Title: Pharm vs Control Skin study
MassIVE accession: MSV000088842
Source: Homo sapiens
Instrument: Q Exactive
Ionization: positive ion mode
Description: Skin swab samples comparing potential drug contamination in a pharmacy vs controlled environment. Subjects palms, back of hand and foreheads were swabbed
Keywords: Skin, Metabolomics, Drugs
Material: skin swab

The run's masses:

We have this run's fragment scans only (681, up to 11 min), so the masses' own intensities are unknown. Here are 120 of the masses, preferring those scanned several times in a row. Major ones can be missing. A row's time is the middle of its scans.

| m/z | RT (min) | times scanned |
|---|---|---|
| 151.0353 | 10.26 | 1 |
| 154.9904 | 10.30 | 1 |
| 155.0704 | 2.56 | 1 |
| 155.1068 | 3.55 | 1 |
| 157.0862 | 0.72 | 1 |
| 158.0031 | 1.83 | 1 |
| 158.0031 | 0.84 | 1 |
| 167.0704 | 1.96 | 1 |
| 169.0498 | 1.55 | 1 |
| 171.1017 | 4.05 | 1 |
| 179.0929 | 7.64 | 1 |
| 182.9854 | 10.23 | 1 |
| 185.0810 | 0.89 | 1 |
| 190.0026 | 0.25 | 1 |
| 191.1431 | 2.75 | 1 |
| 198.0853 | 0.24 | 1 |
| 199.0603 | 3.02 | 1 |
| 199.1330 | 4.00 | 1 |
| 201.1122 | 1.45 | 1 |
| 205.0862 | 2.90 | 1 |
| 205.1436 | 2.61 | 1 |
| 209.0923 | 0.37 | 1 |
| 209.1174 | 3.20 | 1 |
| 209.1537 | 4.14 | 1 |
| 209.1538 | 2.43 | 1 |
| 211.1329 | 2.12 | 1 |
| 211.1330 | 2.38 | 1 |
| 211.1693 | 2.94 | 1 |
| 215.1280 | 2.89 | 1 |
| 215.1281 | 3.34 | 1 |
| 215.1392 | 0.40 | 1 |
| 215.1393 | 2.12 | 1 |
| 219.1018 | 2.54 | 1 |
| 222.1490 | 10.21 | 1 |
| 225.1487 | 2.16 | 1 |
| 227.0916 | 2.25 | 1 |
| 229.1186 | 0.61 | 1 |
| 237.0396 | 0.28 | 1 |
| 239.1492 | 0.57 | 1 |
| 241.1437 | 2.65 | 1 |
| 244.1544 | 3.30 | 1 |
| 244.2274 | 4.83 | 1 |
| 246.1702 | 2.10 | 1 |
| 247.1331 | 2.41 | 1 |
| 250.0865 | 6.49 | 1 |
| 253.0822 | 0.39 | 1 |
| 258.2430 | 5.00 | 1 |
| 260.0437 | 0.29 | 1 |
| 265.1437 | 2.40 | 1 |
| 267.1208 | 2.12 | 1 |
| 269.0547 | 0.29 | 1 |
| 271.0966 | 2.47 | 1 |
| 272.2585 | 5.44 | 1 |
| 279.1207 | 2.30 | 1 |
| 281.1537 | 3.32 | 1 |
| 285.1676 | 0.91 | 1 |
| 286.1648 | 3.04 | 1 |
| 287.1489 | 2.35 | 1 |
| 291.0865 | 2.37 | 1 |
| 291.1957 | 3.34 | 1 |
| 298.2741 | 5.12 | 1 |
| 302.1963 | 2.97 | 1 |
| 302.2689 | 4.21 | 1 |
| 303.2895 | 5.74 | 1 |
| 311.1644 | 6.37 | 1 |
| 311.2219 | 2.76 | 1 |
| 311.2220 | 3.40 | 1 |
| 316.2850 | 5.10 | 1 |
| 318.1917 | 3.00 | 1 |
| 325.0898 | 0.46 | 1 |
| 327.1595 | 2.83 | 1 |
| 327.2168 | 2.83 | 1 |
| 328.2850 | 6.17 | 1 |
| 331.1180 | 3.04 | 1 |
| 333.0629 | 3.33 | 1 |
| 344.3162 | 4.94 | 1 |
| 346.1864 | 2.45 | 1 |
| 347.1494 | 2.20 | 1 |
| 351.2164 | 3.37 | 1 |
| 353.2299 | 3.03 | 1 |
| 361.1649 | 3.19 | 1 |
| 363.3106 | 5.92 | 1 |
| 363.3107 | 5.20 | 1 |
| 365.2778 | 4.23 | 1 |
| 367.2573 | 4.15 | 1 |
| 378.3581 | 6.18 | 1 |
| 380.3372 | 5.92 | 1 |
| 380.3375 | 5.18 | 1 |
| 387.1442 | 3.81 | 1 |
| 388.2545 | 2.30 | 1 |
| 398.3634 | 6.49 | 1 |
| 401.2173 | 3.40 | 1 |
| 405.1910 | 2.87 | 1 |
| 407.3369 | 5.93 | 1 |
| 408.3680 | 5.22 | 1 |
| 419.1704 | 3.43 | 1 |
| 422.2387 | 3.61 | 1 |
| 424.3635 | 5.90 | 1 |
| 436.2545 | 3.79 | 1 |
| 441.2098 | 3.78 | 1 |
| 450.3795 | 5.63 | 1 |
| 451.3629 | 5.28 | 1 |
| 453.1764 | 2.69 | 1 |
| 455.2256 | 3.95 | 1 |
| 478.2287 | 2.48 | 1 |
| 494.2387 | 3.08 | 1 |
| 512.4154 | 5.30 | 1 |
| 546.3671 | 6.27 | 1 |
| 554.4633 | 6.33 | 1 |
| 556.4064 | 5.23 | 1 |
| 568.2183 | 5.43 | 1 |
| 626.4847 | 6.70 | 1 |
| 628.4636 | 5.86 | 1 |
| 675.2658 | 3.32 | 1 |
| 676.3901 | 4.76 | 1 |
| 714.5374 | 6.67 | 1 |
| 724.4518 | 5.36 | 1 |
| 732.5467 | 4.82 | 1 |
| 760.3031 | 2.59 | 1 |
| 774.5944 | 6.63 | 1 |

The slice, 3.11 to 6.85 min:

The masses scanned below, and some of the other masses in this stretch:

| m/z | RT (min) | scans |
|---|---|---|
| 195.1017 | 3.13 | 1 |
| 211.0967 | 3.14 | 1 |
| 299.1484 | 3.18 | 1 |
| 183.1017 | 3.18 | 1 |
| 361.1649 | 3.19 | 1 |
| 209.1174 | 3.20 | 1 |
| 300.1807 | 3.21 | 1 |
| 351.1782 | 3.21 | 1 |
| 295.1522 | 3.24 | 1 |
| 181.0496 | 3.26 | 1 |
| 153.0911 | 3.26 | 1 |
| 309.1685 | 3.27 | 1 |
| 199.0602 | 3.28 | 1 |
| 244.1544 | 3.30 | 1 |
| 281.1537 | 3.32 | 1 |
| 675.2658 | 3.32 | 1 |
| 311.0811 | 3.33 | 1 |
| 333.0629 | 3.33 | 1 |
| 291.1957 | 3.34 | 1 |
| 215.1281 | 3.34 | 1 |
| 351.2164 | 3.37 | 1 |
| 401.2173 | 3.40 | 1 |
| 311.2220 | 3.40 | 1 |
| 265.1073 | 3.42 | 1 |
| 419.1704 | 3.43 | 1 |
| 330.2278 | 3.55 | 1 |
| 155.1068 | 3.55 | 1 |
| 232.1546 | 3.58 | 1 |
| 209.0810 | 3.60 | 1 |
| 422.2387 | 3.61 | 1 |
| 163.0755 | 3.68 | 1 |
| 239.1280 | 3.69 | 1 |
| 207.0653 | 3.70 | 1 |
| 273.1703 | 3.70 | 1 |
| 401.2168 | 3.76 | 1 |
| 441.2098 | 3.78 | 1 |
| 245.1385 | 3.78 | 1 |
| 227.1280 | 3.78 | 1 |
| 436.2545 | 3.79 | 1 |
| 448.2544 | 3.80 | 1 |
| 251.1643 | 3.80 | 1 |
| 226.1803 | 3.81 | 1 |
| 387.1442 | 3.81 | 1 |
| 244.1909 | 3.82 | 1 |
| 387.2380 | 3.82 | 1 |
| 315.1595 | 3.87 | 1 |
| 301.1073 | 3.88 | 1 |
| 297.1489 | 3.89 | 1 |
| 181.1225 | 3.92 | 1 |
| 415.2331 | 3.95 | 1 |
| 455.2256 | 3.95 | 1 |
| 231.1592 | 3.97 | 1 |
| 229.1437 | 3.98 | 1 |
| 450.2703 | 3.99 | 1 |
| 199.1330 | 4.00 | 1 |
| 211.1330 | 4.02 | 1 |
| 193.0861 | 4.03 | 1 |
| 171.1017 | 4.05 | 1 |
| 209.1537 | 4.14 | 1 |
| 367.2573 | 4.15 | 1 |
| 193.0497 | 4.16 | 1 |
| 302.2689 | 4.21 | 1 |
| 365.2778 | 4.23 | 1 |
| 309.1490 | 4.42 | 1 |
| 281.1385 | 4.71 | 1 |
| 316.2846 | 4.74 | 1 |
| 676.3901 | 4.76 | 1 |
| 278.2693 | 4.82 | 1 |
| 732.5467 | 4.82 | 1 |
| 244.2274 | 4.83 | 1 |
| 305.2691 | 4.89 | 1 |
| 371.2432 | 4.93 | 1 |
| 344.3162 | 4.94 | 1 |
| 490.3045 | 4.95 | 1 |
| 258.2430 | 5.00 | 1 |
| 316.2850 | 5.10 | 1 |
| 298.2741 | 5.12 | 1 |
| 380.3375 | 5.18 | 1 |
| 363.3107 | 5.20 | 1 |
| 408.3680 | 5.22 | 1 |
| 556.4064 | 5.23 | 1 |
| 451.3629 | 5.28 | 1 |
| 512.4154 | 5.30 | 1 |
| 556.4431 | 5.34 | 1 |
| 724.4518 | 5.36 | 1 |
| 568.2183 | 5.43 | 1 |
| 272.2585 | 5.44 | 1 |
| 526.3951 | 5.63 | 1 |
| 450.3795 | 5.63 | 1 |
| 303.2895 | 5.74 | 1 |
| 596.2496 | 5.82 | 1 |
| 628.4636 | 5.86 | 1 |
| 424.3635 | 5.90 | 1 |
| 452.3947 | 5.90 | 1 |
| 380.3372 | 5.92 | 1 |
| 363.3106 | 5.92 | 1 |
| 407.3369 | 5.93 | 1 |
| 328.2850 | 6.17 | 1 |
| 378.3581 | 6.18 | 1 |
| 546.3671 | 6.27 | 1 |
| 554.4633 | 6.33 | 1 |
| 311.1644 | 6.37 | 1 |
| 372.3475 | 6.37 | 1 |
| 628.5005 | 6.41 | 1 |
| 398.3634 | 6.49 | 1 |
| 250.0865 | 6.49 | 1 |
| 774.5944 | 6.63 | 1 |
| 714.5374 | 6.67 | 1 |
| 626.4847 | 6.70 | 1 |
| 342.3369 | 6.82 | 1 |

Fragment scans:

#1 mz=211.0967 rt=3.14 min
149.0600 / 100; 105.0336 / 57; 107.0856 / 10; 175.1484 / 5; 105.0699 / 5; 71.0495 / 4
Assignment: Tentatively 2-(2-Hydroxyethoxy)ethyl benzoate, O=C(OCCOCCO)c1ccccc1 (C11H14O4, [M+H]+). (p = 0.54).
Structure candidates for C11H14O4 [M+H]+, most likely first:
  2-(2-Hydroxyethoxy)ethyl benzoate, O=C(OCCOCCO)c1ccccc1: 0.54
  something else: 0.46
Annotated peaks:
  149.0600 C9H9O2+ (C2H6O2 lost)
  107.0856 C8H11+ (C3H4O4 lost)
  105.0699 C8H9+ (C3H6O4 lost)
  105.0336 C7H5O+ (C4H10O3 lost)
  71.0495 C4H7O+ (C7H8O3 lost)

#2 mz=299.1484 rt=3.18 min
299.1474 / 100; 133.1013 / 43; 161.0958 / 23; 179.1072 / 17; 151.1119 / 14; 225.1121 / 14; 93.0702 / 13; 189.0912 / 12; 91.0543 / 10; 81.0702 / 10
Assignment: By mass alone: 151.1119 C10H15O+, 133.1013 C10H13+, 93.0702 C7H9+, 91.0543 C7H7+, 81.0702 C6H9+. Often a marker: 91.0543 (benzyl or tropylium); isomers are possible. Formula: undetermined. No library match.

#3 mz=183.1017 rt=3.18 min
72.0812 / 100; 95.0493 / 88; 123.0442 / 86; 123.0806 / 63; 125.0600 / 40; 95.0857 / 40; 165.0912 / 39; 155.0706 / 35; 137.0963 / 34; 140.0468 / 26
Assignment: The ion is C10H15O3+. (p = 0.99).
Annotated peaks:
  165.0912 C10H13O2+ (H2O lost)
  155.0706 C8H11O3+ (C2H4 lost)
  140.0468 C7H8O3+•
  137.0963 C9H13O+ (CH2O2 lost)
  125.0600 C7H9O2+ (C3H6O lost)
  123.0806 C8H11O+ (C2H4O2 lost)
  123.0442 C7H7O2+ (C3H8O lost)
  95.0857 C7H11+ (C3H4O3 lost)
  95.0493 C6H7O+ (C4H8O2 lost)

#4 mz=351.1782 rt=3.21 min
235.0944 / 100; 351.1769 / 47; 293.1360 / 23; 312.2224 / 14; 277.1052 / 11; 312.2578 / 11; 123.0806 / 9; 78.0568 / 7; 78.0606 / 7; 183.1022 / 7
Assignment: C17H28NaO6+; most likely C17H28O6 as [M+Na]+. No structure assigned. A better scan would help confirm this. (p = 0.83).
Annotated peaks:
  351.1769 C17H28NaO6+ (precursor)
  293.1360 C14H22NaO5+ (C3H6O lost)
  277.1052 C13H18NaO5+ (C4H10O lost)
  235.0944 C11H16NaO4+ (C6H12O2 lost)
  183.1022 C10H15O3+ (C7H13NaO3 lost)
  123.0806 C8H11O+

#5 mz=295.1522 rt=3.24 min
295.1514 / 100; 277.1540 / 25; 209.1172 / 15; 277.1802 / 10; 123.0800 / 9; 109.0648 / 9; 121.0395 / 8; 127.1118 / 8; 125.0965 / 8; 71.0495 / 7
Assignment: The ion is C14H24NaO5+. This ion alone may not settle the call. (p = 0.91).
Annotated peaks:
  295.1514 C14H24NaO5+ (precursor)
  209.1172 C12H17O3+
  127.1118 C8H15O+ (C6H9NaO4 lost)
  125.0965 C8H13O+ (C6H11NaO4 lost)
  123.0800 C8H11O+ (C6H13NaO4 lost)
  109.0648 C7H9O+ (C7H15NaO4 lost)
  71.0495 C4H7O+

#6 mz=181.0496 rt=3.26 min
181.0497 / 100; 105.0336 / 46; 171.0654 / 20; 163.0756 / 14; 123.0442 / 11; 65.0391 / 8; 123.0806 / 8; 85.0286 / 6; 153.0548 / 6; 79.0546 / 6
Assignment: Tentatively Syringic acid, COc1cc(C(=O)O)cc(OC)c1O (C9H10O5, [M+H-H2O]+). (p = 0.53).
Structure candidates for C9H10O5 [M+H-H2O]+, most likely first:
  Syringic acid, COc1cc(C(=O)O)cc(OC)c1O: 0.53
  3-Hydroxy-4,5-dimethoxybenzoic acid, COc1cc(C(=O)O)cc(O)c1OC: 0.03
  something else: 0.44
Annotated peaks:
  181.0497 C9H9O4+ (precursor)
  153.0548 C8H9O3+ (CO lost)
  123.0442 C7H7O2+ (C2H2O2 lost)
  105.0336 C7H5O+ (C2H4O3 lost)
  85.0286 C4H5O2+ (C5H4O2 lost)
  79.0546 C6H7+ (C3H2O4 lost)
  65.0391 C5H5+ (C4H4O4 lost)

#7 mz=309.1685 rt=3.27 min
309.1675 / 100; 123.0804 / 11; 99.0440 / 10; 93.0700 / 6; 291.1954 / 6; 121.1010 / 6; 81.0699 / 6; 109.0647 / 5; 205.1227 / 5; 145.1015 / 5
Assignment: By mass alone: 145.1015 C11H13+, 123.0804 C8H11O+, 121.1010 C9H13+, 109.0647 C7H9O+, 99.0440 C5H7O2+, 93.0700 C7H9+, 81.0699 C6H9+. Formula: undetermined. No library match.

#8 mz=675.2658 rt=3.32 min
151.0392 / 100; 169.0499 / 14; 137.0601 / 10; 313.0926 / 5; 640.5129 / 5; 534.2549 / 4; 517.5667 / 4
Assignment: [M+H]+ of C34H42O14; a weak lead is COc1cc(CC(CO)C(CO)Cc2ccc(OC3OC(COC(=O)c4ccc(O)c(OC)c4)C(O)C(O)C3O)c(OC)c2)ccc1O or something close to it. (p = 0.52).
Structure candidates for C34H42O14 [M+H]+, most likely first:
  COc1cc(CC(CO)C(CO)Cc2ccc(OC3OC(COC(=O)c4ccc(O)c(OC)c4)C(O)C(O)C3O)c(OC)c2)ccc1O: 0.41
  something else: 0.59
Annotated peaks:
  313.0926 C14H17O8+
  169.0499 C8H9O4+
  151.0392 C8H7O3+
  137.0601 C8H9O2+

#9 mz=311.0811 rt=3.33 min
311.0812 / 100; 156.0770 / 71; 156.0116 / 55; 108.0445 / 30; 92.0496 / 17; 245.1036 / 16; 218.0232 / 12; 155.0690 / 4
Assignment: Neutral formula C12H14N4O4S ([M+H]+); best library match Sulfadimethoxine, SMILES O=S(=O)(Nc1cc(OC)nc(OC)n1)c1ccc(N)cc1. Ambiguous: Sulfadoxine (COc1ncnc(NS(=O)(=O)c2ccc(N)cc2)c1OC) fits too.
Annotated peaks:
  311.0812 C12H15N4O4S+ (precursor)
  245.1036 C12H13N4O2+ (H2O2S lost)
  218.0232 C6H8N3O4S+ (C6H7N lost)
  156.0770 C6H10N3O2+ (C6H5NO2S lost)
  156.0116 C6H6NO2S+ (C6H9N3O2 lost)
  108.0445 C6H6NO+
  92.0496 C6H6N+

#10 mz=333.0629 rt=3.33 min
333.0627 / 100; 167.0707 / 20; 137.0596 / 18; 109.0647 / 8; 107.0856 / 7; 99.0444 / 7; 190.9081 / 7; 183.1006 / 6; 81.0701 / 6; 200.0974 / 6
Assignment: Comes out with scan 9, and together they fit one molecule, C12H14N4O4S, as [M+H]+ there and [M+Na]+ here. Likely Sulfadimethoxine, COc1cc(NS(=O)(=O)c2ccc(N)cc2)nc(OC)n1 or a close isomer (C12H14N4O4S, [M+Na]+). (p = 0.88). Class: Benzene and substituted derivatives. This ion alone may not settle the call.
Annotated peaks:
  333.0627 C12H14N4NaO4S+ (precursor)
  183.1006 C8H13N3O2+•
  167.0707 C9H11O3+ (C3H3N4NaOS lost)
  137.0596 C8H9O2+ (C4H5N4NaO2S lost)
  109.0647 C7H9O+
  107.0856 C8H11+
  99.0444 C5H7O2+
  81.0701 C6H9+

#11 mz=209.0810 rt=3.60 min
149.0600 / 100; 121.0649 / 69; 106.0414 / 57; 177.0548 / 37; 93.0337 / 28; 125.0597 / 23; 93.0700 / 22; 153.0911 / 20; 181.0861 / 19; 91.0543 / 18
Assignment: The ion is C11H13O4+. (p = 1.00).
Annotated peaks:
  181.0861 C10H13O3+ (CO lost)
  177.0548 C10H9O3+ (CH4O lost)
  153.0911 C9H13O2+ (C2O2 lost)
  149.0600 C9H9O2+ (C2H4O2 lost)
  125.0597 C7H9O2+ (C4H4O2 lost)
  121.0649 C8H9O+ (C3H4O3 lost)
  106.0414 C7H6O+•
  93.0700 C7H9+ (C4H4O4 lost)
  93.0337 C6H5O+ (C5H8O3 lost)
  91.0543 C7H7+ (C4H6O4 lost)

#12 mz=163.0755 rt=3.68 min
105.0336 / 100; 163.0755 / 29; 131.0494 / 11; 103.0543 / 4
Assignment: The ion is C10H11O2+. (p = 1.00).
Annotated peaks:
  163.0755 C10H11O2+ (precursor)
  131.0494 C9H7O+ (CH4O lost)
  105.0336 C7H5O+ (C3H6O lost)
  103.0543 C8H7+ (C2H4O2 lost)

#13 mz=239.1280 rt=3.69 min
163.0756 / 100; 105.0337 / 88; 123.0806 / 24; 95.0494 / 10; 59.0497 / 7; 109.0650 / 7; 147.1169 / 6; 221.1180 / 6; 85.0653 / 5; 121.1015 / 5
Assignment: C13H19O4+; most likely C13H18O4 as [M+H]+. No structure assigned. (p = 0.95). Class: Benzene and substituted derivatives.
Annotated peaks:
  221.1180 C13H17O3+ (H2O lost)
  163.0756 C10H11O2+ (C3H8O2 lost)
  147.1169 C11H15+ (C2H4O4 lost)
  123.0806 C8H11O+ (C5H8O3 lost)
  121.1015 C9H13+ (C4H6O4 lost)
  109.0650 C7H9O+ (C6H10O3 lost)
  105.0337 C7H5O+ (C6H14O3 lost)
  95.0494 C6H7O+ (C7H12O3 lost)
  85.0653 C5H9O+ (C8H10O3 lost)
  59.0497 C3H7O+ (C10H12O3 lost)

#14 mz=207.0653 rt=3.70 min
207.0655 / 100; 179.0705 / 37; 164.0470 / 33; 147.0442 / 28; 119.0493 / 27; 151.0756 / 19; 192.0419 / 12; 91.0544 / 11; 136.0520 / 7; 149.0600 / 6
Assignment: Level 3: related to the [M+H-H2O]+ ion of 3,4-Dimethoxycinnamic acid, COc1ccc(C=CC(=O)O)cc1OC, with +O (+15.9949 Da). 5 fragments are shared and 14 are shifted. That gives C11H11O4+. The scaffold is a hypothesis.
Annotated peaks:
  207.0655 C11H11O4+ (precursor)
  192.0419 C10H8O4+•
  179.0705 C10H11O3+ (CO lost)
  164.0470 C9H8O3+•
  151.0756 C9H11O2+ (C2O2 lost)
  149.0600 C9H9O2+ (C2H2O2 lost)
  147.0442 C9H7O2+ (C2H4O2 lost)
  136.0520 C8H8O2+•
  119.0493 C8H7O+ (C3H4O3 lost)
  91.0544 C7H7+ (C4H4O4 lost)

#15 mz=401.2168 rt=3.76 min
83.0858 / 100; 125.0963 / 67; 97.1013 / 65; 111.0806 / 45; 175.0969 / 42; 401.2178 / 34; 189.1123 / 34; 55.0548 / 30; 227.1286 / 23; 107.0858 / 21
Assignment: Ion formula probably C20H33O8+. (p = 0.70).
Annotated peaks:
  401.2178 C20H33O8+ (precursor)
  227.1286 C12H19O4+ (C8H14O4 lost)
  189.1123 C9H17O4+
  175.0969 C8H15O4+
  125.0963 C8H13O+
  111.0806 C7H11O+
  107.0858 C8H11+
  97.1013 C7H13+
  83.0858 C6H11+
  55.0548 C4H7+

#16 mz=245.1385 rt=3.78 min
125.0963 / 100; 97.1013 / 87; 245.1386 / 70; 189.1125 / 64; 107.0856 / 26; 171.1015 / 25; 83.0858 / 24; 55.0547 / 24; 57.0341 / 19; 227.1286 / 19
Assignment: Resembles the [M+H]+ spectrum of Diethyl 2-methyl-3-oxosuccinate (CCOC(=O)C(=O)C(C)C(=O)OCC, m/z 203.0914); the precursor differs by +C3H6. 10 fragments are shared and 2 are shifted. Likely C12H20O5, observed as [M+H]+. The link is tentative.
Annotated peaks:
  245.1386 C12H21O5+ (precursor)
  189.1125 C9H17O4+ (C3H4O lost)
  171.1015 C9H15O3+ (C3H6O2 lost)
  125.0963 C8H13O+ (C4H8O4 lost)
  107.0856 C8H11+ (C4H10O5 lost)
  97.1013 C7H13+ (C5H8O5 lost)
  83.0858 C6H11+ (C6H10O5 lost)
  57.0341 C3H5O+ (C9H16O4 lost)
  55.0547 C4H7+ (C8H14O5 lost)

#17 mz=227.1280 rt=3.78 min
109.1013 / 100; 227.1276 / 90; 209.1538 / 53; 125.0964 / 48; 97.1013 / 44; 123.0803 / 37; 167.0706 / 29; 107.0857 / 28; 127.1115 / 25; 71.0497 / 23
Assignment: The ion is C12H19O4+. Possibly formed in the source. (p = 1.00).
Annotated peaks:
  227.1276 C12H19O4+ (precursor)
  167.0706 C9H11O3+ (C3H8O lost)
  127.1115 C8H15O+ (C4H4O3 lost)
  125.0964 C8H13O+ (C4H6O3 lost)
  123.0803 C8H11O+ (C4H8O3 lost)
  109.1013 C8H13+ (C4H6O4 lost)
  107.0857 C8H11+ (C4H8O4 lost)
  97.1013 C7H13+ (C5H6O4 lost)
  71.0497 C4H7O+ (C8H12O3 lost)

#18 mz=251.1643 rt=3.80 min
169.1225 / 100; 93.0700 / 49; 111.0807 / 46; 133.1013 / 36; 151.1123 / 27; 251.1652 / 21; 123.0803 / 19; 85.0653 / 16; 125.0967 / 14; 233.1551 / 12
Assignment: The ion is C15H23O3+. (p = 1.00).
Annotated peaks:
  251.1652 C15H23O3+ (precursor)
  169.1225 C10H17O2+ (C5H6O lost)
  151.1123 C10H15O+ (C5H8O2 lost)
  133.1013 C10H13+ (C5H10O3 lost)
  125.0967 C8H13O+ (C7H10O2 lost)
  123.0803 C8H11O+ (C7H12O2 lost)
  111.0807 C7H11O+ (C8H12O2 lost)
  93.0700 C7H9+ (C8H14O3 lost)
  85.0653 C5H9O+ (C10H14O2 lost)

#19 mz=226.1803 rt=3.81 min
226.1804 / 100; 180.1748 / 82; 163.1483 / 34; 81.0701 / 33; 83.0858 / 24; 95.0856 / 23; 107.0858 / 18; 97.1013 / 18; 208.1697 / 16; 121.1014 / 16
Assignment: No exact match. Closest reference: FA 13:1;O2 ([M+H-H2O]+ 227.1642), shifted by -0.9840 (+HN -O). 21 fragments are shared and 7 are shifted. That gives C13H24NO2+. Likely change: O replaced by NH (such as acid to amide). The link is tentative.
Annotated peaks:
  226.1804 C13H24NO2+ (precursor)
  180.1748 C12H22N+ (CH2O2 lost)
  163.1483 C12H19+ (CH5NO2 lost)
  121.1014 C9H13+ (C4H11NO2 lost)
  107.0858 C8H11+ (C5H13NO2 lost)
  97.1013 C7H13+ (C6H11NO2 lost)
  95.0856 C7H11+ (C6H13NO2 lost)
  83.0858 C6H11+ (C7H13NO2 lost)
  81.0701 C6H9+ (C7H15NO2 lost)

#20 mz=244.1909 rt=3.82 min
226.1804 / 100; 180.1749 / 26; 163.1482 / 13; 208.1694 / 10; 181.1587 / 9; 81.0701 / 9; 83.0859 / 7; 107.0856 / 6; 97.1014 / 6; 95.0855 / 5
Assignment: C13H26NO3+; most likely C13H25NO3 as [M+H]+. No structure assigned. (p = 0.97). Class: Fatty Acyls.
Structure candidates for C13H25NO3 [M+H]+, most likely first:
  13-amino-13-oxotridecanoic acid, NC(=O)CCCCCCCCCCCC(=O)O (in silico): 0.21
  something else: 0.79
Annotated peaks:
  226.1804 C13H24NO2+ (H2O lost)
  208.1694 C13H22NO+ (2 H2O lost)
  181.1587 C12H21O+ (CH5NO2 lost)
  180.1749 C12H22N+ (CH2O2 + H2O lost)
  163.1482 C12H19+
  107.0856 C8H11+
  97.1014 C7H13+ (C6H13NO3 lost)
  95.0855 C7H11+ (C6H15NO3 lost)
  83.0859 C6H11+ (C7H15NO3 lost)
  81.0701 C6H9+ (C7H17NO3 lost)

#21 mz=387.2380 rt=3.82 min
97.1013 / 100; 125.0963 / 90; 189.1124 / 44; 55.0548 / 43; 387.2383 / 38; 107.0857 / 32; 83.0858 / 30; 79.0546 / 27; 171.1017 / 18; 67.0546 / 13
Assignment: The ion is C20H35O7+. (p = 1.00).
Annotated peaks:
  387.2383 C20H35O7+ (precursor)
  189.1124 C9H17O4+ (C11H18O3 lost)
  171.1017 C9H15O3+
  125.0963 C8H13O+
  107.0857 C8H11+
  97.1013 C7H13+
  83.0858 C6H11+
  79.0546 C6H7+
  67.0546 C5H7+
  55.0548 C4H7+

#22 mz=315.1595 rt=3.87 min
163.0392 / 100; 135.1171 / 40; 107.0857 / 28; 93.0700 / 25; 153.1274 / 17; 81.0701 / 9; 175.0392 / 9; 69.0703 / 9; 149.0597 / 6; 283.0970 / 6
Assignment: C19H23O4+; most likely C19H22O4 as [M+H]+. No structure assigned. (p = 0.72).
Structure candidates, most likely first:
  CC(=CCOc1ccc2ccc(=O)oc2c1)CCC1OC1(C)C as [M+H]+: 0.12
  Marmin, CC(=CCOc1ccc2ccc(=O)oc2c1)CCC(O)C(C)(C)O as [M+H-H2O]+: 0.12
  C=C(C)C(O)CCC(C)=CCOc1ccc2ccc(=O)oc2c1 as [M+H]+: 0.06
  7-(8-hydroxy-3,7-dimethylocta-2,6-dienoxy)chromen-2-one, CC(=CCCC(C)=CCOc1ccc2ccc(=O)oc2c1)CO as [M+H]+: 0.03
  something else: 0.67
Annotated peaks:
  175.0392 C10H7O3+ (C9H16O lost)
  163.0392 C9H7O3+ (C10H16O lost)
  153.1274 C10H17O+ (C9H6O3 lost)
  149.0597 C9H9O2+ (C10H14O2 lost)
  135.1171 C10H15+ (C9H8O4 lost)
  107.0857 C8H11+
  93.0700 C7H9+
  81.0701 C6H9+
  69.0703 C5H9+

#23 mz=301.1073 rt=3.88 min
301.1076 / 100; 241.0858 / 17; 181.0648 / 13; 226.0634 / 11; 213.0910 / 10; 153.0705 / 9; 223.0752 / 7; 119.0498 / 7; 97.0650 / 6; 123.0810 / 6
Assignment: The ion is C17H17O5+. (p = 1.00).
Annotated peaks:
  301.1076 C17H17O5+ (precursor)
  241.0858 C15H13O3+ (C2H4O2 lost)
  226.0634 C14H10O3+•
  223.0752 C15H11O2+ (C2H6O3 lost)
  213.0910 C14H13O2+ (C3H4O3 lost)
  181.0648 C13H9O+ (C4H8O4 lost)
  153.0705 C12H9+ (C5H8O5 lost)
  123.0810 C8H11O+ (C9H6O4 lost)
  119.0498 C8H7O+ (C9H10O4 lost)
  97.0650 C6H9O+

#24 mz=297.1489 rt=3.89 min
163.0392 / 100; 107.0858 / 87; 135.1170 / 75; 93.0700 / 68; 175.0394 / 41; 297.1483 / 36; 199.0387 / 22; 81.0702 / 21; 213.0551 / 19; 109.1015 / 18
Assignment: Comes out with scan 22, and the two masses fit one molecule, C19H22O4, as [M+H]+ there and [M+H-H2O]+ here. So this ion is probably C19H21O3+.
Annotated peaks:
  297.1483 C19H21O3+ (precursor)
  213.0551 C13H9O3+ (C6H12 lost)
  199.0387 C12H7O3+ (C7H14 lost)
  175.0394 C10H7O3+ (C9H14 lost)
  163.0392 C9H7O3+ (C10H14 lost)
  135.1170 C10H15+ (C9H6O3 lost)
  109.1015 C8H13+ (C11H8O3 lost)
  107.0858 C8H11+ (C11H10O3 lost)
  93.0700 C7H9+
  81.0702 C6H9+

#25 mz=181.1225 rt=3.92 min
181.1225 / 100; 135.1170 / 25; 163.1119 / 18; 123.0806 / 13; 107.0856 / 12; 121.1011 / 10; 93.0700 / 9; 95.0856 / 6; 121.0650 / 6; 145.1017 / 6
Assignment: [M+H]+, C11H16O2, CC1(C)CCCC2(C)OC(=O)C=C12, Dihydroactinidiolide [level 2]. (Organoheterocyclic compounds > Benzofurans).
Annotated peaks:
  181.1225 C11H17O2+ (precursor)
  163.1119 C11H15O+ (H2O lost)
  145.1017 C11H13+ (2 H2O lost)
  135.1170 C10H15+ (CH2O2 lost)
  123.0806 C8H11O+ (C3H6O lost)
  121.1011 C9H13+ (C2H4O2 lost)
  121.0650 C8H9O+ (C3H8O lost)
  107.0856 C8H11+ (C3H6O2 lost)
  95.0856 C7H11+ (C4H6O2 lost)
  93.0700 C7H9+ (C4H8O2 lost)

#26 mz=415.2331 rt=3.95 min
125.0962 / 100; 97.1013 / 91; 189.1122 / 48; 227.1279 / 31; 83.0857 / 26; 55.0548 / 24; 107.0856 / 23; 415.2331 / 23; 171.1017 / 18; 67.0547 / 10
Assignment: The ion is C21H35O8+. (p = 0.94).
Annotated peaks:
  415.2331 C21H35O8+ (precursor)
  227.1279 C12H19O4+ (C9H16O4 lost)
  189.1122 C9H17O4+
  171.1017 C9H15O3+
  125.0962 C8H13O+
  107.0856 C8H11+
  97.1013 C7H13+
  83.0857 C6H11+
  67.0547 C5H7+
  55.0548 C4H7+

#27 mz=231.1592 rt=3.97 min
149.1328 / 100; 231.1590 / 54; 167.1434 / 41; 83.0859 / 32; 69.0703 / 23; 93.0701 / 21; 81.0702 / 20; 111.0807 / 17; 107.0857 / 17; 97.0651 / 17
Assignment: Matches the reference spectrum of Dodecanedioic acid. Formula C12H22O4, ion [M+H]+, structure C(CCCCCCCCCC(=O)O)C(=O)O. The spectrum does not place double bonds or branches.
Annotated peaks:
  231.1590 C12H23O4+ (precursor)
  167.1434 C11H19O+ (CH2O2 + H2O lost)
  149.1328 C11H17+
  111.0807 C7H11O+ (C5H12O3 lost)
  107.0857 C8H11+
  97.0651 C6H9O+ (C6H14O3 lost)
  93.0701 C7H9+
  83.0859 C6H11+ (C6H12O4 lost)
  81.0702 C6H9+ (C6H14O4 lost)
  69.0703 C5H9+ (C7H14O4 lost)

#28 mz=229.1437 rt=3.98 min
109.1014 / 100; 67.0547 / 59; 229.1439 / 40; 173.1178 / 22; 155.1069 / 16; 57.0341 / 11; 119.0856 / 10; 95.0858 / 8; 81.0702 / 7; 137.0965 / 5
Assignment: C12H21O4+; most likely C12H20O4 as [M+H]+. No structure assigned. (p = 0.96).
Annotated peaks:
  229.1439 C12H21O4+ (precursor)
  173.1178 C9H17O3+ (C3H4O lost)
  155.1069 C9H15O2+ (C3H6O2 lost)
  137.0965 C9H13O+ (C3H8O3 lost)
  119.0856 C9H11+
  109.1014 C8H13+ (C4H8O4 lost)
  95.0858 C7H11+ (C5H10O4 lost)
  81.0702 C6H9+ (C6H12O4 lost)
  67.0547 C5H7+ (C7H14O4 lost)
  57.0341 C3H5O+ (C9H16O3 lost)

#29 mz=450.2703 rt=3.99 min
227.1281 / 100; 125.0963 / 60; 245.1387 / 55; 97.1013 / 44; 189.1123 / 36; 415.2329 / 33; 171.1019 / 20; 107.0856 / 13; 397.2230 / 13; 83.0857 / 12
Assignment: Ion formula probably C21H40NO9+.
Annotated peaks:
  415.2329 C21H35O8+ (H2O + NH3 lost)
  397.2230 C21H33O7+ (2 H2O + NH3 lost)
  245.1387 C12H21O5+
  227.1281 C12H19O4+
  189.1123 C9H17O4+
  171.1019 C9H15O3+
  125.0963 C8H13O+
  107.0856 C8H11+
  97.1013 C7H13+
  83.0857 C6H11+

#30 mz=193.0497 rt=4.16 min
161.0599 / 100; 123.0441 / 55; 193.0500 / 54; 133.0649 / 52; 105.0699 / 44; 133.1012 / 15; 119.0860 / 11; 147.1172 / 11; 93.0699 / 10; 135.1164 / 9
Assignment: C10H9O4+; most likely C10H8O4 as [M+H]+. No structure assigned. (p = 0.79).
Annotated peaks:
  193.0500 C10H9O4+ (precursor)
  123.0441 C7H7O2+ (C3H2O2 lost)
  105.0699 C8H9+ (C2O4 lost)
  93.0699 C7H9+ (C3O4 lost)

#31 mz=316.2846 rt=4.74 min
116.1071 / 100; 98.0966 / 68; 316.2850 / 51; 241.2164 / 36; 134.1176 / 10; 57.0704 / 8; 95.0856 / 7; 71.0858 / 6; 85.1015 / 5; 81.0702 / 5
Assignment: C18H38NO3+; most likely C18H37NO3 as [M+H]+. No structure assigned. (p = 0.98). Class: Fatty Acyls.
Structure candidates for C18H37NO3 [M+H]+, most likely first:
  N,N-bis(2-hydroxypropyl)dodecanamide, CCCCCCCCCCCC(=O)N(CC(C)O)CC(C)O: 0.24
  something else: 0.76
Annotated peaks:
  316.2850 C18H38NO3+ (precursor)
  241.2164 C15H29O2+ (C3H9NO lost)
  134.1176 C6H16NO2+ (C12H22O lost)
  116.1071 C6H14NO+
  98.0966 C6H12N+
  95.0856 C7H11+
  85.1015 C6H13+
  81.0702 C6H9+
  71.0858 C5H11+
  57.0704 C4H9+

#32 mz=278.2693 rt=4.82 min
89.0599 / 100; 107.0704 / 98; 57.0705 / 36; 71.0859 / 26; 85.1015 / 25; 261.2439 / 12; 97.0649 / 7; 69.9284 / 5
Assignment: C15H36NO3+; most likely C15H32O3 as [M+NH4]+. No structure assigned. (p = 0.94). Class: Organooxygen compounds.
Structure candidates for C15H32O3 [M+NH4]+, most likely first:
  2-(2-undecoxyethoxy)ethanol, CCCCCCCCCCCOCCOCCO: 0.40
  2-[2-(9-methyldecoxy)ethoxy]ethanol, CC(C)CCCCCCCCOCCOCCO: 0.05
  something else: 0.55
Annotated peaks:
  107.0704 C4H11O3+ (C11H25N lost)
  97.0649 C6H9O+
  85.1015 C6H13+
  71.0859 C5H11+
  57.0705 C4H9+

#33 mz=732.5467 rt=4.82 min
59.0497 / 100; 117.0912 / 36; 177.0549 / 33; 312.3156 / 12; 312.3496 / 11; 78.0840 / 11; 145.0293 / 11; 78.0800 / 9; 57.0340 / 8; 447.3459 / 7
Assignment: [M+NH4]+ of C36H74O13, probably PPG (12), CC(O)COC(C)COC(C)COC(C)COC(C)COC(C)COC(C)COC(C)COC(C)COC(C)COC(C)COC(C)CO. (p = 0.78).
Structure candidates for C36H74O13 [M+NH4]+, most likely first:
  PPG (12), CC(O)COC(C)COC(C)COC(C)COC(C)COC(C)COC(C)COC(C)COC(C)COC(C)COC(C)COC(C)CO: 0.78
  something else: 0.22
Annotated peaks:
  177.0549 C10H9O3+
  145.0293 C9H5O2+
  117.0912 C6H13O2+
  59.0497 C3H7O+
  57.0340 C3H5O+

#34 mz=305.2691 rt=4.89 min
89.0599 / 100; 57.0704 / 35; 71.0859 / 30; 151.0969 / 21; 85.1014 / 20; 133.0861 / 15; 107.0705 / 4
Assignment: [M+H]+ of C17H36O4; a weak lead is 2-[2-(2-undecoxyethoxy)ethoxy]ethanol, CCCCCCCCCCCOCCOCCOCCO or something close to it. (p = 0.52). Class: Organooxygen compounds.
Structure candidates for C17H36O4 [M+H]+, most likely first:
  2-[2-(2-undecoxyethoxy)ethoxy]ethanol, CCCCCCCCCCCOCCOCCOCCO: 0.41
  2-[2-[2-(2-methyldecoxy)ethoxy]ethoxy]ethanol, CCCCCCCCC(C)COCCOCCOCCO: 0.04
  something else: 0.55
Annotated peaks:
  151.0969 C6H15O4+ (C11H22 lost)
  107.0705 C4H11O3+ (C13H26O lost)
  85.1014 C6H13+
  71.0859 C5H11+
  57.0704 C4H9+

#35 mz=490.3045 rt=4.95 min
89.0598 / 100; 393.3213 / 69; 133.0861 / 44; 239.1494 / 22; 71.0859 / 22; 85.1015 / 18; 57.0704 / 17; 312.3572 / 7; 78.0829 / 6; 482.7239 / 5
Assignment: C21H48NO9S+; most likely C21H44O9S as [M+NH4]+. No structure assigned. (p = 0.92). Class: Organic sulfuric acids and derivatives.
Structure candidates for C21H44O9S [M+NH4]+, most likely first:
  CCCCCCCCCCCOCCOCCOCCOCCOCCOS(=O)(=O)O (in silico): 0.19
  something else: 0.81
Annotated peaks:
  393.3213 C21H45O6+ (H3NO3S lost)
  239.1494 C10H23O6+
  133.0861 C6H13O3+
  89.0598 C4H9O2+
  85.1015 C6H13+
  71.0859 C5H11+
  57.0704 C4H9+

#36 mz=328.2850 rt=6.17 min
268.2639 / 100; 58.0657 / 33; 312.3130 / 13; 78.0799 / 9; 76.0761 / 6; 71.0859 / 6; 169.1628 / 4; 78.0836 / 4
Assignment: The ion is C19H38NO3+. (p = 0.95).
Annotated peaks:
  268.2639 C17H34NO+ (C2H4O2 lost)
  76.0761 C3H10NO+
  71.0859 C5H11+
  58.0657 C3H8N+

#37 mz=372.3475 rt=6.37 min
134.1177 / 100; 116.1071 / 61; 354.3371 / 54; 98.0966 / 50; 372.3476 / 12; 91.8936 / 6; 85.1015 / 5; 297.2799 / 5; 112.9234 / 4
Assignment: C22H46NO3+; most likely C22H45NO3 as [M+H]+. No structure assigned. (p = 0.99). Class: Fatty Acyls.
Structure candidates for C22H45NO3 [M+H]+, most likely first:
  N,N-bis(2-hydroxypropyl)hexadecanamide, CCCCCCCCCCCCCCCC(=O)N(CC(C)O)CC(C)O: 0.47
  something else: 0.53
Annotated peaks:
  372.3476 C22H46NO3+ (precursor)
  354.3371 C22H44NO2+ (H2O lost)
  297.2799 C19H37O2+ (C3H9NO lost)
  134.1177 C6H16NO2+
  116.1071 C6H14NO+
  98.0966 C6H12N+
  85.1015 C6H13+

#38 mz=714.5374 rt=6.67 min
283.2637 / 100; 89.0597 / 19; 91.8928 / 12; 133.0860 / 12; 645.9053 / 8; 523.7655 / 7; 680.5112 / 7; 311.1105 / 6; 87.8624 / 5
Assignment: C36H76NO12+; most likely C36H72O12 as [M+NH4]+. No structure assigned. (p = 0.95). Class: Fatty Acyls.
Structure candidates for C36H72O12 [M+NH4]+, most likely first:
  CCCCCCCCCCCCCCCC(=O)OCCOCCOCCOCCOCCOCCOCCOCCOCCOCCO: 0.51
  something else: 0.49
Annotated peaks:
  283.2637 C18H35O2+
  133.0860 C6H13O3+
  89.0597 C4H9O2+

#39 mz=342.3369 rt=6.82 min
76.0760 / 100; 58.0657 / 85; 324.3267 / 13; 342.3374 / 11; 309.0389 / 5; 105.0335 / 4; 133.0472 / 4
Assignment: C21H44NO2+; most likely C21H43NO2 as [M+H]+. No structure assigned. (p = 0.98). Class: Fatty Acyls.
Structure candidates for C21H43NO2 [M+H]+, most likely first:
  N-(2-hydroxypropyl)octadecanamide, CCCCCCCCCCCCCCCCCC(=O)NCC(C)O: 0.48
  something else: 0.52
Annotated peaks:
  342.3374 C21H44NO2+ (precursor)
  324.3267 C21H42NO+ (H2O lost)
  76.0760 C3H10NO+
  58.0657 C3H8N+

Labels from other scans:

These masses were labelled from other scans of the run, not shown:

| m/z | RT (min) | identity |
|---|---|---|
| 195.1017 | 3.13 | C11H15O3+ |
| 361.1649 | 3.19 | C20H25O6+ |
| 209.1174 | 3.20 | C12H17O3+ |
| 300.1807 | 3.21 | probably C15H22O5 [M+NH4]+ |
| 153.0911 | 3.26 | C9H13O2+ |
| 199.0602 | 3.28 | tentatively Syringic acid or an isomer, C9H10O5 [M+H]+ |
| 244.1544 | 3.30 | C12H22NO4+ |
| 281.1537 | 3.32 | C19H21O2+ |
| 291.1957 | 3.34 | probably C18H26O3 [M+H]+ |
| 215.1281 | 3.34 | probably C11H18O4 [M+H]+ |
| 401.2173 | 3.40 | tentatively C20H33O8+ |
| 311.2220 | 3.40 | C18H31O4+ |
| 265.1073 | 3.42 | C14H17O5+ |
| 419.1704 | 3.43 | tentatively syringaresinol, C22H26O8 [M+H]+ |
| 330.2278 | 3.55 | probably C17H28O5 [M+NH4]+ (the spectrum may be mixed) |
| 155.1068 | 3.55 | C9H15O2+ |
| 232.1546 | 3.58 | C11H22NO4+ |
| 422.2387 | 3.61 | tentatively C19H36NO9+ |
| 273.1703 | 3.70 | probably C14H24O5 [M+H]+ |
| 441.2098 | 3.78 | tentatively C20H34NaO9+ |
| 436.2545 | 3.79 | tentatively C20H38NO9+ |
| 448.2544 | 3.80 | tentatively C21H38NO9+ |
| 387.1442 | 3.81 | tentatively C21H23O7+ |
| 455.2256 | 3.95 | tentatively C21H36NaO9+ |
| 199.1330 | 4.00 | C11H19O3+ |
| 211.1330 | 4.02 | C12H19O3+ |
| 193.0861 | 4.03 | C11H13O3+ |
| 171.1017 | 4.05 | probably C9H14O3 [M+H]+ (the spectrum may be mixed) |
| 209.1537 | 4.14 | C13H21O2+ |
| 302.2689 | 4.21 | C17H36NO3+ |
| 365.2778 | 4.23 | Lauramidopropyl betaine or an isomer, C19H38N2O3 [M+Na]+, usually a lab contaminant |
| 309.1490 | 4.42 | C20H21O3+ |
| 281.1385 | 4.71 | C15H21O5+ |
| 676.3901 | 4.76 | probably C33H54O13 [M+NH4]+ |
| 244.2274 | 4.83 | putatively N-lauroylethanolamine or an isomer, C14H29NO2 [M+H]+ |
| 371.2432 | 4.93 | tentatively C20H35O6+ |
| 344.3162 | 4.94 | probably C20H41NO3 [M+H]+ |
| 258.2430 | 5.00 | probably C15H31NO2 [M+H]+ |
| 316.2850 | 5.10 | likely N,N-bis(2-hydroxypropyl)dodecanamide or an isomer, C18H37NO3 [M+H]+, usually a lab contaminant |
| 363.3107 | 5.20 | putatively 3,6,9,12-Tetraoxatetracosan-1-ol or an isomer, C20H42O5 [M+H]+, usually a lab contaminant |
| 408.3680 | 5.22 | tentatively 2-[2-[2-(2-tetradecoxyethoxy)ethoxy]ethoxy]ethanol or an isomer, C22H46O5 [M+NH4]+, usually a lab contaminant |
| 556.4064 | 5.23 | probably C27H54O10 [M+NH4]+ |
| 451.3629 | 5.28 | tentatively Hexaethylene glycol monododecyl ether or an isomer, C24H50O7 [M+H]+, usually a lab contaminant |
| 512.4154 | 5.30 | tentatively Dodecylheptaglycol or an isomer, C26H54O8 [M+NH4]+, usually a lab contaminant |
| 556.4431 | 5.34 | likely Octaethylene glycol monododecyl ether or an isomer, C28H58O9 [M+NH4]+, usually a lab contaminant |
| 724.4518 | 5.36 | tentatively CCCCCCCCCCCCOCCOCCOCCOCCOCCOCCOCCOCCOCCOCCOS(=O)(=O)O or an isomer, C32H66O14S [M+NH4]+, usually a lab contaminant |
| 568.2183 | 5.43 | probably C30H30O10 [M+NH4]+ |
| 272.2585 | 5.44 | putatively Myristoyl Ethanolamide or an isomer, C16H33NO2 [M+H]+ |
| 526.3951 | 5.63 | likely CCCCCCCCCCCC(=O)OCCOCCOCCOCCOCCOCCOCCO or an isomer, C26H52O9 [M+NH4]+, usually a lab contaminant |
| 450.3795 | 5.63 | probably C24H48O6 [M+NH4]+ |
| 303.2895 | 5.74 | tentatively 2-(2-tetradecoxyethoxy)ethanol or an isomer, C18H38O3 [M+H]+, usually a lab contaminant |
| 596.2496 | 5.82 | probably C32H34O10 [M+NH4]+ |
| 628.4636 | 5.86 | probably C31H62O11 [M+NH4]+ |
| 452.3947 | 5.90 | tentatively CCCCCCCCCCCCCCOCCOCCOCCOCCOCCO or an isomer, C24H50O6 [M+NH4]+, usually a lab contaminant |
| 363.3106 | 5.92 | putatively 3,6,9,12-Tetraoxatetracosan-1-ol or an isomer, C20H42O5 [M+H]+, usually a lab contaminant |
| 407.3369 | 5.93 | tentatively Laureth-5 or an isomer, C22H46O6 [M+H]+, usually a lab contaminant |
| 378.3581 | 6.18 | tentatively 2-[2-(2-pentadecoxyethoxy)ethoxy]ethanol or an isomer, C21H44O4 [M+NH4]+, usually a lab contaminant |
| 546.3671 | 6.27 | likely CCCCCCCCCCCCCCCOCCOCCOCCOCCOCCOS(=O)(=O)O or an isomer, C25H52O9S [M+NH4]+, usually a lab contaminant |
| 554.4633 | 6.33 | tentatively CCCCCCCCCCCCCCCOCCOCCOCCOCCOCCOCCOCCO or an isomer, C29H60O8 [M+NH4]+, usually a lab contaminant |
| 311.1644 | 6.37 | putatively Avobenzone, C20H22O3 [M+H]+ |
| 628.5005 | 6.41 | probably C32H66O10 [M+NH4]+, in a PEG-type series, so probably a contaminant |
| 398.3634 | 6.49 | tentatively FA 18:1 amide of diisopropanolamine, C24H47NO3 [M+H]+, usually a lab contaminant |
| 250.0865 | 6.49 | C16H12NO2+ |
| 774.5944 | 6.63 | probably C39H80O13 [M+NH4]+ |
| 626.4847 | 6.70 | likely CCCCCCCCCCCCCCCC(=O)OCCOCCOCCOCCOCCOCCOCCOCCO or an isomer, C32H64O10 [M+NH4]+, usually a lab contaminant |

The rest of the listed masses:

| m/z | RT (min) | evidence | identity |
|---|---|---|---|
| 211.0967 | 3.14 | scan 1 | tentatively 2-(2-Hydroxyethoxy)ethyl benzoate, C11H14O4 [M+H]+, usually a lab contaminant |
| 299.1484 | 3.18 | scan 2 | unlabelled |
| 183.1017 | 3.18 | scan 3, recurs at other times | C10H15O3+ (perhaps background, or a peak's tail) |
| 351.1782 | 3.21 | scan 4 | probably C17H28O6 [M+Na]+ |
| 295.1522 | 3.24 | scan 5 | probably C14H24NaO5+ |
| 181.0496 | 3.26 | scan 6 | tentatively Syringic acid, C9H10O5 [M+H-H2O]+ |
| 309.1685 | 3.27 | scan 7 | unlabelled |
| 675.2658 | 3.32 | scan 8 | tentatively COc1cc(CC(CO)C(CO)Cc2ccc(OC3OC(COC(=O)c4ccc(O)c(OC)c4)C(O)C(O)C3O)c(OC)c2)ccc1O or an isomer, C34H42O14 [M+H]+ |
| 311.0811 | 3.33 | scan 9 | putatively Sulfadimethoxine or an isomer, C12H14N4O4S [M+H]+, often an added standard |
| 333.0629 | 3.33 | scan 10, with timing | probably [M+Na]+ of the molecule that gives 311.0811 (putatively Sulfadimethoxine or an isomer), often an added standard |
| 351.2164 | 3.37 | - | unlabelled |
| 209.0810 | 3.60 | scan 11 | C11H13O4+ |
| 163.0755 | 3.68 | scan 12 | C10H11O2+ |
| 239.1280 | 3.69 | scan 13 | probably C13H18O4 [M+H]+ |
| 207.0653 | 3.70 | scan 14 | C11H11O4+ |
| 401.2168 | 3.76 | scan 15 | tentatively C20H33O8+ |
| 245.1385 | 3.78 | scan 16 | probably C12H20O5 [M+H]+ |
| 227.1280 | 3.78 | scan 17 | C12H19O4+ |
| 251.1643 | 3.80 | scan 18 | C15H23O3+ |
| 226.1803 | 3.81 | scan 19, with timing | probably [M+H-H2O]+ of the molecule that gives 244.1909 (C13H25NO3) |
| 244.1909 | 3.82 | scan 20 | probably C13H25NO3 [M+H]+ |
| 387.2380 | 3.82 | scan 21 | C20H35O7+ |
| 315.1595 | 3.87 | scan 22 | probably C19H22O4 [M+H]+ |
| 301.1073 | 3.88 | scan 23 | C17H17O5+ |
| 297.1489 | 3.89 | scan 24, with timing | probably [M+H-H2O]+ of the molecule that gives 315.1595 (C19H22O4) |
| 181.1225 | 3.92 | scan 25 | putatively Dihydroactinidiolide, C11H16O2 [M+H]+ |
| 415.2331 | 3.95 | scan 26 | C21H35O8+ |
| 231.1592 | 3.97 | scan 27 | putatively Dodecanedioic acid or an isomer, C12H22O4 [M+H]+ |
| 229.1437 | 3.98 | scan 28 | probably C12H20O4 [M+H]+ |
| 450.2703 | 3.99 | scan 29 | tentatively C21H40NO9+ |
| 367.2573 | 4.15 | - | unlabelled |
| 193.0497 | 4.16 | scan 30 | probably C10H8O4 [M+H]+ |
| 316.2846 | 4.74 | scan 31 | probably C18H37NO3 [M+H]+ |
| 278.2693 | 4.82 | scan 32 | probably C15H32O3 [M+NH4]+ |
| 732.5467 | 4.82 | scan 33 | likely PPG (12), C36H74O13 [M+NH4]+, usually a lab contaminant |
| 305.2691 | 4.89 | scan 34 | tentatively 2-[2-(2-undecoxyethoxy)ethoxy]ethanol or an isomer, C17H36O4 [M+H]+, usually a lab contaminant |
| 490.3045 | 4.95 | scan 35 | probably C21H44O9S [M+NH4]+ |
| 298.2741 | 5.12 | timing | probably [M+H-H2O]+ of the molecule that gives 316.2850 (likely N,N-bis(2-hydroxypropyl)dodecanamide or an isomer), usually a lab contaminant |
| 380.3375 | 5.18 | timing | probably [M+NH4]+ of the molecule that gives 363.3107 (putatively 3,6,9,12-Tetraoxatetracosan-1-ol or an isomer), usually a lab contaminant |
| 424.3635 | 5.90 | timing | probably [M+NH4]+ of the molecule that gives 407.3369 (tentatively Laureth-5 or an isomer), usually a lab contaminant |
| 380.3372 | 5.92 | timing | probably [M+NH4]+ of the molecule that gives 363.3106 (putatively 3,6,9,12-Tetraoxatetracosan-1-ol or an isomer), usually a lab contaminant |
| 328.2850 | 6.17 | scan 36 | C19H38NO3+ |
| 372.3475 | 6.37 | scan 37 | probably C22H45NO3 [M+H]+ |
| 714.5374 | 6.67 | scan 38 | probably C36H72O12 [M+NH4]+ |
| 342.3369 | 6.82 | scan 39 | probably C21H43NO2 [M+H]+ |

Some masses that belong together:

- At 3.33 min, 2 masses probably come from one molecule, putatively Sulfadimethoxine or an isomer (C12H14N4O4S), often an added standard: 311.0811 [M+H]+ and 333.0629 [M+Na]+.
- At 3.82 min, 2 masses probably come from one molecule, C13H25NO3: 244.1909 [M+H]+ and 226.1803 [M+H-H2O]+.
- At 3.87 min, 2 masses probably come from one molecule, C19H22O4: 315.1595 [M+H]+ and 297.1489 [M+H-H2O]+.
- At 5.10 min, 2 masses probably come from one molecule, likely N,N-bis(2-hydroxypropyl)dodecanamide or an isomer (C18H37NO3), usually a lab contaminant: 316.2850 [M+H]+ and 298.2741 [M+H-H2O]+.
- At 5.20 min, 2 masses probably come from one molecule, putatively 3,6,9,12-Tetraoxatetracosan-1-ol or an isomer (C20H42O5), usually a lab contaminant: 363.3107 [M+H]+ and 380.3375 [M+NH4]+.
- At 5.92 min, 2 masses probably come from one molecule, putatively 3,6,9,12-Tetraoxatetracosan-1-ol or an isomer (C20H42O5), usually a lab contaminant: 363.3106 [M+H]+ and 380.3372 [M+NH4]+.
- At 5.93 min, 2 masses probably come from one molecule, tentatively Laureth-5 or an isomer (C22H46O6), usually a lab contaminant: 407.3369 [M+H]+ and 424.3635 [M+NH4]+.